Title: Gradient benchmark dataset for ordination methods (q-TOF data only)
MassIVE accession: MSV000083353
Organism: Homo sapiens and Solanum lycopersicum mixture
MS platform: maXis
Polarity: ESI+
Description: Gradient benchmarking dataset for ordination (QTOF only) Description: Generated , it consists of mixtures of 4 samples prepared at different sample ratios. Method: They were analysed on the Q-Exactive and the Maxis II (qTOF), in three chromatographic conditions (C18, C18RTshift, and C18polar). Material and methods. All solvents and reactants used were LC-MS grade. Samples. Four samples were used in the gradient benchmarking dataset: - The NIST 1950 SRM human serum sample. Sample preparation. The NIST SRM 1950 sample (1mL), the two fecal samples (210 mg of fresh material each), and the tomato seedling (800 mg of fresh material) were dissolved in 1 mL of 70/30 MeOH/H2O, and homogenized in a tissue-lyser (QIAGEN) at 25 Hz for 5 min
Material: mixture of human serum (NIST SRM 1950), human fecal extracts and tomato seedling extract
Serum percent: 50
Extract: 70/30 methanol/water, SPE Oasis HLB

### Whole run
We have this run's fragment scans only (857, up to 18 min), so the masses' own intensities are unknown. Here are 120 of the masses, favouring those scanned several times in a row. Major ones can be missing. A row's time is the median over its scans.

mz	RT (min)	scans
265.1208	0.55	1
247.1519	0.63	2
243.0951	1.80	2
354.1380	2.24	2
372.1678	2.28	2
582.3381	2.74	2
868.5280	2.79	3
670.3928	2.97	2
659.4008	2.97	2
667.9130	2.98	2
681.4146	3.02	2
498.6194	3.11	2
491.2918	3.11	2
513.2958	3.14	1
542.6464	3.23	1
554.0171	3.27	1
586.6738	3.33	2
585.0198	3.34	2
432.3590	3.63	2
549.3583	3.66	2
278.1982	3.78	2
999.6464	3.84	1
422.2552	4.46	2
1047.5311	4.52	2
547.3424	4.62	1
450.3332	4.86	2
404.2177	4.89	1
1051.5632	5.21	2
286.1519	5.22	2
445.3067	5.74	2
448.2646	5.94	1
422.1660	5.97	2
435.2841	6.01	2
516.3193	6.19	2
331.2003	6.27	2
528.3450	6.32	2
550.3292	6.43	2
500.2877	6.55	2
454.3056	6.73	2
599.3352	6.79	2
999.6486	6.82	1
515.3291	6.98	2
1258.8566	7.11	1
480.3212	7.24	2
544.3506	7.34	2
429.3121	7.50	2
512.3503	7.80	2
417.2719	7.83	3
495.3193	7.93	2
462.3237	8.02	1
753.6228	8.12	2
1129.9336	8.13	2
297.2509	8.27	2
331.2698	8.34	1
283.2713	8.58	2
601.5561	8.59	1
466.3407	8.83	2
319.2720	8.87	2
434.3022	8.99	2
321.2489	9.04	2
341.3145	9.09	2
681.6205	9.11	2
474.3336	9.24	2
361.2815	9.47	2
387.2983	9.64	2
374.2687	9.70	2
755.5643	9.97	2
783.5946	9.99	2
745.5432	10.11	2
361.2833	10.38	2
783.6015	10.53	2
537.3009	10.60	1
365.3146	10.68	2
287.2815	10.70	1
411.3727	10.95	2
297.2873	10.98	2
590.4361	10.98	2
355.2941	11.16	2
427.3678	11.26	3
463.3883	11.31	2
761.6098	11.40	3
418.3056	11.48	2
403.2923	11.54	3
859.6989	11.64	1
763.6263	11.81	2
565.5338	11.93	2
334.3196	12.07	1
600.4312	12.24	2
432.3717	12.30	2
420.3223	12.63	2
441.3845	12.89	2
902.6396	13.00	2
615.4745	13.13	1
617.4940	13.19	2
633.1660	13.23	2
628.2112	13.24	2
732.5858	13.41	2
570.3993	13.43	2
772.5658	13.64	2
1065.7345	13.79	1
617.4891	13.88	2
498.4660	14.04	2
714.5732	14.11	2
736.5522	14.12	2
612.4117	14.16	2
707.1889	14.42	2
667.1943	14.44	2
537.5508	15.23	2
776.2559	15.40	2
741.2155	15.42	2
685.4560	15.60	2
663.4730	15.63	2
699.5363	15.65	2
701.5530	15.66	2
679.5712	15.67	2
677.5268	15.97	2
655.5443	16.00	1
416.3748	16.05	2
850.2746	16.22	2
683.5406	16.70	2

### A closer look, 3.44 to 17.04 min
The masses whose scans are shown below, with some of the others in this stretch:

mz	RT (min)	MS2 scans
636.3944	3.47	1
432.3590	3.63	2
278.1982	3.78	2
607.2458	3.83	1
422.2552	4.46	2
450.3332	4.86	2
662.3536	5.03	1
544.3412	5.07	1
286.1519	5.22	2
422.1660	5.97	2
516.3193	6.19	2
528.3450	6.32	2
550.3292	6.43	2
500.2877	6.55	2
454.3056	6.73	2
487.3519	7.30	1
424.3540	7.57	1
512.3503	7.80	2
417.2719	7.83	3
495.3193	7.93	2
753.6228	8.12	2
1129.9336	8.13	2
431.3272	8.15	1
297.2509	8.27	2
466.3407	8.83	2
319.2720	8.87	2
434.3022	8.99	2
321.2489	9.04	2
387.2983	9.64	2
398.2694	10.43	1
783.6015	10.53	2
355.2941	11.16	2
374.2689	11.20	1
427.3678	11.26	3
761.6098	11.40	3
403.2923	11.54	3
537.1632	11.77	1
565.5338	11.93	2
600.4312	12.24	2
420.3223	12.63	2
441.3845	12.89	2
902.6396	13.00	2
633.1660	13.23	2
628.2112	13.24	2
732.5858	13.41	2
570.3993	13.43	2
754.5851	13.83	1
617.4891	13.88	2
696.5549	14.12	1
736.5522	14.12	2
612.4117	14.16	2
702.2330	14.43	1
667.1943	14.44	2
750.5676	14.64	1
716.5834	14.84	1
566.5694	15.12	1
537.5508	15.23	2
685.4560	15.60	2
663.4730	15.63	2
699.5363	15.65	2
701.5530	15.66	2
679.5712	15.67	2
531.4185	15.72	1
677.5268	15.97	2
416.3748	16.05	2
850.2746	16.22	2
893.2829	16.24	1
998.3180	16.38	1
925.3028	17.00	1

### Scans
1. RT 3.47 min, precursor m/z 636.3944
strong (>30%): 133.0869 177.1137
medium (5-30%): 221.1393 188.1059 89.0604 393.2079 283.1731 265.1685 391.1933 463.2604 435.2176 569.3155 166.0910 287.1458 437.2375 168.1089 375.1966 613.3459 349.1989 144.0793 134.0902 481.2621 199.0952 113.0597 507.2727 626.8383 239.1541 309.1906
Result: Ion formula probably C31H58NO12+. Estimated probability 0.52.
Assigned peaks: 481.2621: C22H41O11+ | 437.2375: C20H37O10+ | 435.2176: C20H35O10+ | 393.2079: C18H33O9+ | 391.1933: C18H31O9+ | 375.1966: C18H31O8+ | 309.1906: C14H29O7+ | 283.1731: C12H27O7+ | 221.1393: C10H21O5+ | 199.0952: C10H15O4+ | 188.1059: C12H14NO+ | 177.1137: C8H17O4+ | 144.0793: C10H10N+ | 133.0869: C6H13O3+ | 113.0597: C6H9O2+ | 89.0604: C4H9O2+

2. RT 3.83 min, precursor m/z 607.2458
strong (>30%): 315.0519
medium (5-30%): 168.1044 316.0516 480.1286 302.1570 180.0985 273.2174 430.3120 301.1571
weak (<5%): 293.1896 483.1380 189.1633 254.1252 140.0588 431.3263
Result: Ion formula probably C36H35N2O7+. This ion alone may not settle the call. Estimated probability 0.55.
Assigned peaks: 483.1380: C29H23O7+ | 293.1896: C21H25O+ | 254.1252: C9H20NO7+ | 189.1633: C14H21+

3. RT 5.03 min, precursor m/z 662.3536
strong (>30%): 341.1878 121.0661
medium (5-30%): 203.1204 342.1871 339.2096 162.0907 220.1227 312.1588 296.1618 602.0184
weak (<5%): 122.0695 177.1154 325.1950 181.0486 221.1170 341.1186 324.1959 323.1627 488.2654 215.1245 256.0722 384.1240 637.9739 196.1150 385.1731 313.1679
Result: Ion formula probably C41H48N3O5+. Estimated probability 0.80.
Assigned peaks: 342.1871: C24H24NO+ | 341.1186: C23H17O3+ | 325.1950: C25H25+ | 324.1959: C21H26NO2+ | 221.1170: C13H17O3+ | 181.0486: C9H9O4+ | 162.0907: C10H12NO+ | 121.0661: C8H9O+

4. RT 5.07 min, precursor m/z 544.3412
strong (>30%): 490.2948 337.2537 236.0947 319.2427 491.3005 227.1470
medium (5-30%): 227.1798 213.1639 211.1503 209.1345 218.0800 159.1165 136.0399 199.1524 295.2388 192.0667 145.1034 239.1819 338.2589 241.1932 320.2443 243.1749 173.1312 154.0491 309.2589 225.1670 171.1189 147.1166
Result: A weak lead: LPC 20:4, C28H50NO7P, [M+H]+. This scan alone may not settle the call. Estimated probability 0.63.
Assigned peaks: 490.2948: C24H45NO7P+ (loss of C4H6) | 243.1749: C17H23O+ | 241.1932: C18H25+ | 239.1819: C18H23+ | 227.1798: C17H23+ | 213.1639: C16H21+ | 211.1503: C16H19+ | 209.1345: C16H17+ | 192.0667: C10H10NO3+ | 173.1312: C13H17+ | 159.1165: C12H15+ | 154.0491: C7H8NO3+ | 147.1166: C11H15+ | 136.0399: C7H6NO2+

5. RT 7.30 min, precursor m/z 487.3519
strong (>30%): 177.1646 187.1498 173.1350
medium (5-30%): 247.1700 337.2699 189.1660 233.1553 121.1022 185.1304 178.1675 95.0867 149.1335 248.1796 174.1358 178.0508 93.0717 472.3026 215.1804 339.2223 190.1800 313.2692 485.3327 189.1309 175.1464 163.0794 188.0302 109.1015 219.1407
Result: Ion formula probably C29H47N2O4+. This ion alone may not settle the call. Estimated probability 0.52.
Assigned peaks: 337.2699: C21H37O3+ | 247.1700: C16H23O2+ | 233.1553: C15H21O2+ | 215.1804: C16H23+ | 190.1800: C10H24NO2+ | 187.1498: C14H19+ | 178.0508: C9H8NO3+ | 177.1646: C13H21+ | 175.1464: C13H19+ | 149.1335: C11H17+ | 121.1022: C9H13+ | 109.1015: C8H13+ | 95.0867: C7H11+ | 93.0717: C7H9+

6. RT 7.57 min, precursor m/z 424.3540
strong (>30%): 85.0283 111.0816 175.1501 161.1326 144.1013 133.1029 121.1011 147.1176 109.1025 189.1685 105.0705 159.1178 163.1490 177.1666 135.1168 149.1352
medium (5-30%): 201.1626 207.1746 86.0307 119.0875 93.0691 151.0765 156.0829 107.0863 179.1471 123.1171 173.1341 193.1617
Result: Ion formula probably C29H46NO+. Estimated probability 0.54.
Assigned peaks: 207.1746: C14H23O+ | 201.1626: C15H21+ | 175.1501: C13H19+ | 173.1341: C13H17+ | 163.1490: C12H19+ | 161.1326: C12H17+ | 159.1178: C12H15+ | 147.1176: C11H15+ | 135.1168: C10H15+ | 133.1029: C10H13+ | 123.1171: C9H15+ | 121.1011: C9H13+ | 111.0816: C7H11O+ | 109.1025: C8H13+ | 107.0863: C8H11+ | 105.0705: C8H9+ | 93.0691: C7H9+

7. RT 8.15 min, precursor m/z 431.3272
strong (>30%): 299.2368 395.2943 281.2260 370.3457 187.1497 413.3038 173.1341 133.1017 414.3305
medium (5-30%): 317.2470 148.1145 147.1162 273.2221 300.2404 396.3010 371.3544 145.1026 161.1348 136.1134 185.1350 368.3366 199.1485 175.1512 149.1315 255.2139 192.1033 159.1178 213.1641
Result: Ion formula probably C26H43N2O3+. This ion alone may not settle the call. Estimated probability 0.51.
Assigned peaks: 317.2470: C21H33O2+ | 299.2368: C21H31O+ | 281.2260: C21H29+ | 273.2221: C19H29O+ | 213.1641: C16H21+ | 199.1485: C15H19+ | 192.1033: C11H14NO2+ | 187.1497: C14H19+ | 173.1341: C13H17+ | 159.1178: C12H15+ | 149.1315: C11H17+ | 147.1162: C11H15+ | 145.1026: C11H13+ | 136.1134: C9H14N+ | 133.1017: C10H13+

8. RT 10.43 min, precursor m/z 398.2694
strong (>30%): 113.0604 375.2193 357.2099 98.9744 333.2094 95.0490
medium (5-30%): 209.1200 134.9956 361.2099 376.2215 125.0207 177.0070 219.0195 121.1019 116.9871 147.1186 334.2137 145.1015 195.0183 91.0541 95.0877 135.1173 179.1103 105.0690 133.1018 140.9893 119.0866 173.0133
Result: Ion formula probably C23H37NNaO3+. This ion alone may not settle the call.

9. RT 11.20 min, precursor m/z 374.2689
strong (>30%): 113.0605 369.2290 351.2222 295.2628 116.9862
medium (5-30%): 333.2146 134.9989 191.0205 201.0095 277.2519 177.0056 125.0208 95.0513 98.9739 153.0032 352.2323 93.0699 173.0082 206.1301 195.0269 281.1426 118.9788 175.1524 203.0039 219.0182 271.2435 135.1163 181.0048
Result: Ion formula probably C23H36NO3+. This ion alone may not settle the call. Much of the strong signal is not assigned to this ion.

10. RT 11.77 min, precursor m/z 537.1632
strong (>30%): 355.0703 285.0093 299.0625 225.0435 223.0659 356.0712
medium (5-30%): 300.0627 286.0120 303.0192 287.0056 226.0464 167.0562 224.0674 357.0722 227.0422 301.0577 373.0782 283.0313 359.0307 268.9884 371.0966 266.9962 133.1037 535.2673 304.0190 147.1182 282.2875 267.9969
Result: Likely siloxane background ion. Estimated probability 0.95.

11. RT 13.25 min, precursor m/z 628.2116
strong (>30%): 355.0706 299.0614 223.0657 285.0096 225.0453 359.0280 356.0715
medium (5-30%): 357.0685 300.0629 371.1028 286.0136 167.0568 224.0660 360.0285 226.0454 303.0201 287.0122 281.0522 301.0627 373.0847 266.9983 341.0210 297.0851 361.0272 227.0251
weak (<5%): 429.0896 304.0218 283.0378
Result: Likely siloxane background ion. This scan alone may not settle the call. Estimated probability 0.77.

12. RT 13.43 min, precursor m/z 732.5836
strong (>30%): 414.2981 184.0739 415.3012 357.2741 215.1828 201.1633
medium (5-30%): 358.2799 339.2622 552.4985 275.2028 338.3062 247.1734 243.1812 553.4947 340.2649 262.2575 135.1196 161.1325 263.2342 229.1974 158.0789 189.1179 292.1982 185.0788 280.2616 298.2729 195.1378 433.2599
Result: A weak lead: PC O-33:1, C41H82NO7P, [M+H]+. This scan alone may not settle the call. Estimated probability 0.65.
Assigned peaks: 552.4985: C34H66NO4+ | 414.2981: C19H45NO6P+ | 339.2622: C17H40O4P+ | 338.3062: C21H40NO2+ | 298.2729: C18H36NO2+ | 280.2616: C18H34NO+ | 275.2028: C18H27O2+ | 263.2342: C18H31O+ | 229.1974: C17H25+ | 201.1633: C15H21+ | 195.1378: C12H19O2+ | 161.1325: C12H17+

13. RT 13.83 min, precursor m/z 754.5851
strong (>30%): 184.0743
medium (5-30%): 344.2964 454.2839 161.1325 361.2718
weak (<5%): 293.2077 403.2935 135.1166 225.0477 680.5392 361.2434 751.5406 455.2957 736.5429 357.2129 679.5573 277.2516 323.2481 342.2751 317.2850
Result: Ion formula probably C42H81N3O6P+. Estimated probability 0.51.
Assigned peaks: 454.2839: C23H41N3O4P+ | 344.2964: C23H38NO+ | 161.1325: C12H17+ | 135.1166: C10H15+

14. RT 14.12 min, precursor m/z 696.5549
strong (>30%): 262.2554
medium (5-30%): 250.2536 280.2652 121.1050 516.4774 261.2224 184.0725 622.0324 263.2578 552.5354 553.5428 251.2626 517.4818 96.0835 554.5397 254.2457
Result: Ion formula probably C39H74N3O7+. This ion alone may not settle the call. Estimated probability 0.54.
Assigned peaks: 554.5397: C37H68N3+ | 553.5428: C38H69N2+ | 552.5354: C35H70NO3+ | 280.2652: C18H34NO+ | 262.2554: C18H32N+ | 261.2224: C18H29O+ | 254.2457: C16H32NO+ | 250.2536: C17H32N+

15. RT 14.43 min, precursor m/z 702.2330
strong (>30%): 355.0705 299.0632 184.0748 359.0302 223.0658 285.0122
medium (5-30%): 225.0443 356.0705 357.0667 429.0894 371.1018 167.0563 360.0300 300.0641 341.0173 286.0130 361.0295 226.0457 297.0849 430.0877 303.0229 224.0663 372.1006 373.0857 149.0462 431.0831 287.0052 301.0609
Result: Likely siloxane background ion. Estimated probability 0.95.

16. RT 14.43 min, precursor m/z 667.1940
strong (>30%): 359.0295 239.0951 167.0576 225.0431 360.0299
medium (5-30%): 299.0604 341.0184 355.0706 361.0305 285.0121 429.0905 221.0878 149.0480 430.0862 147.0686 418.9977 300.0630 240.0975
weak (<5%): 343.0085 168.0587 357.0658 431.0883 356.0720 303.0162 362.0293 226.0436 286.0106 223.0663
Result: Likely siloxane background ion. Estimated probability 0.95.

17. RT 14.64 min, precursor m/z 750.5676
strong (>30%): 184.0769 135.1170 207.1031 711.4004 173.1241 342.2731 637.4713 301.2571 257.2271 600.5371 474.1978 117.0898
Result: Ion formula probably C40H81NO9P+. This scan alone may not settle the call. Estimated probability 0.71.
Assigned peaks: 600.5371: C39H70NO3+ | 257.2271: C19H29+ | 207.1031: C12H15O3+ | 184.0769: C12H10NO+ | 135.1170: C10H15+ | 117.0898: C6H13O2+

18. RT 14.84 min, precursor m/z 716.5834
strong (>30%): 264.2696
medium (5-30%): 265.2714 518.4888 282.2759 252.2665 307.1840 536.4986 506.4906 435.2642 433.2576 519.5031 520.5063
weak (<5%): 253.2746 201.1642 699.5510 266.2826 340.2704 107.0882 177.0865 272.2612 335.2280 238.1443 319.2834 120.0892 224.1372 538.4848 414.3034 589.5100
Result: Ion formula probably C44H78NO6+. This ion alone may not settle the call. Estimated probability 0.51.
Assigned peaks: 536.4986: C34H66NO3+ | 520.5063: C34H66NO2+ | 518.4888: C34H64NO2+ | 506.4906: C33H64NO2+ | 433.2576: C25H37O6+ | 282.2759: C18H36NO+ | 264.2696: C18H34N+ | 252.2665: C17H34N+ | 201.1642: C15H21+

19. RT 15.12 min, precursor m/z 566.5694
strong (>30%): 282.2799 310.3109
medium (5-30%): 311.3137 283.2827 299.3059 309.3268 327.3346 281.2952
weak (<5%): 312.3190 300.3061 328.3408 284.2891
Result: [M+H]+ of C36H72N2O2; a weak lead is N-[2-(hexadecanoylamino)ethyl]octadecanamide, CCCCCCCCCCCCCCCCCC(=O)NCCNC(=O)CCCCCCCCCCCCCCC or something close to it. What was isolated is the M+1 isotope of that ion. Estimated probability 0.69.

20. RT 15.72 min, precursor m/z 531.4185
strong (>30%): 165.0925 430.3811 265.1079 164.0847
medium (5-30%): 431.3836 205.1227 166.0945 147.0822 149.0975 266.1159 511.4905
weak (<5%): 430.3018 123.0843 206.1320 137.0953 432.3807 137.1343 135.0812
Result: Ion formula probably C32H60KO3+. This ion alone may not settle the call.

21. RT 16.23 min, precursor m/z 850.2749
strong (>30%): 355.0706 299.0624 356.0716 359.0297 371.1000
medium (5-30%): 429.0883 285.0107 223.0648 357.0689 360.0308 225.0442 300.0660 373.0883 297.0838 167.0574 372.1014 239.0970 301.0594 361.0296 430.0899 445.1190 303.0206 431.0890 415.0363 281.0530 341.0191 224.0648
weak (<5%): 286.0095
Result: Likely siloxane background ion. Estimated probability 0.95.

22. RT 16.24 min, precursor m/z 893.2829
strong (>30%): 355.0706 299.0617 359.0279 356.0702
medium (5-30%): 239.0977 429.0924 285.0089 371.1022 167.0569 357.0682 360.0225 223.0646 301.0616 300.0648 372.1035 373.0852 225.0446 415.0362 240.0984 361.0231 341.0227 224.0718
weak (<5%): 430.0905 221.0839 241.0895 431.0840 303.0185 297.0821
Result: Likely siloxane background ion. Estimated probability 0.95.

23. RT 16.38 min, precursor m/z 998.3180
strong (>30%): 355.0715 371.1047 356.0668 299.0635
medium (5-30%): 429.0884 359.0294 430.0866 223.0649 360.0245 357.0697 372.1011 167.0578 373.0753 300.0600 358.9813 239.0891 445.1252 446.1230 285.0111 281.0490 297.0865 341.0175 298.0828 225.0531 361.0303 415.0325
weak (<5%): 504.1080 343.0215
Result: Likely siloxane background ion. Estimated probability 0.95.

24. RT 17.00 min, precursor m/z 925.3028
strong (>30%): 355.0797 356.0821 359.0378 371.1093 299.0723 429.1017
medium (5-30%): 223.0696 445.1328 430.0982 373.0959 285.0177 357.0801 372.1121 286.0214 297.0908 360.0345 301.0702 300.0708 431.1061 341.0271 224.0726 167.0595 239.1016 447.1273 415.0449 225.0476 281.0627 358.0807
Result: Likely siloxane background ion. This scan alone may not settle the call. Estimated probability 0.93.

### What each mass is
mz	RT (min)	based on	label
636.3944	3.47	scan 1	tentatively C31H58NO12+
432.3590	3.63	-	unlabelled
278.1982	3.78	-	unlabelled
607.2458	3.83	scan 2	tentatively C36H35N2O7+
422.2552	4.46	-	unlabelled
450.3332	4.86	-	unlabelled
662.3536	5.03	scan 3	tentatively C41H48N3O5+
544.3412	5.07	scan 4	tentatively LPC 20:4, C28H50NO7P [M+H]+
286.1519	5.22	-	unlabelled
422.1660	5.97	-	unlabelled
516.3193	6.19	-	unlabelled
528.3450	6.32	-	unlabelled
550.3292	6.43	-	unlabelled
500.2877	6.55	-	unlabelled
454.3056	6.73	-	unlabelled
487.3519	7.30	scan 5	tentatively C29H47N2O4+
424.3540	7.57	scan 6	tentatively C29H46NO+
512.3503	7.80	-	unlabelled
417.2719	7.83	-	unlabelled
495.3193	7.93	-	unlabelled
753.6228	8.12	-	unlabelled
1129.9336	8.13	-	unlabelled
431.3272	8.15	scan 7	tentatively C26H43N2O3+
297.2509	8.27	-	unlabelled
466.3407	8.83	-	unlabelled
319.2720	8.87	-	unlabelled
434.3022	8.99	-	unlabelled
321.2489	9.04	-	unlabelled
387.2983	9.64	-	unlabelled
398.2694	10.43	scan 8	tentatively C23H37NNaO3+
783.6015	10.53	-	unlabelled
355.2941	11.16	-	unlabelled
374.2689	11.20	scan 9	tentatively C23H36NO3+ (the spectrum may be mixed)
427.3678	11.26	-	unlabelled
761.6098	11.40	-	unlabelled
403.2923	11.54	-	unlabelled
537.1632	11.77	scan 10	probably a siloxane background ion
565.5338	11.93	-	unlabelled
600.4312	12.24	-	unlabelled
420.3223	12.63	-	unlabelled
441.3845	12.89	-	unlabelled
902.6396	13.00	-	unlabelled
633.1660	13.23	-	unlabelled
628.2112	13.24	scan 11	probably a siloxane background ion
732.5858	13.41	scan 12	tentatively PC O-33:1, C41H82NO7P [M+H]+
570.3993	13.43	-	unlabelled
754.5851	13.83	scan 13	tentatively C42H81N3O6P+
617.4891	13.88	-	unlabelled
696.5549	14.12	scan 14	tentatively C39H74N3O7+
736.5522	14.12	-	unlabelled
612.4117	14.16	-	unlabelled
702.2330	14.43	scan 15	probably a siloxane background ion
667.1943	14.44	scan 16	probably a siloxane background ion
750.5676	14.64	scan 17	tentatively C40H81NO9P+
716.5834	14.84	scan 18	tentatively C44H78NO6+
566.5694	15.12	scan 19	perhaps an isotope peak of C36H73N2O2+
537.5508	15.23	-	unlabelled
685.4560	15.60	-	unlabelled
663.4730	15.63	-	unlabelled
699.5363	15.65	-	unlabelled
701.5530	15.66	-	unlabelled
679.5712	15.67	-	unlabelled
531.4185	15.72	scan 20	tentatively C32H60KO3+
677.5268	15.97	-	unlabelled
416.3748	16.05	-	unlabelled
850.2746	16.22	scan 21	probably a siloxane background ion
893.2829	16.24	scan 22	probably a siloxane background ion
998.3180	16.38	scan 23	probably a siloxane background ion
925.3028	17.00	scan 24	probably a siloxane background ion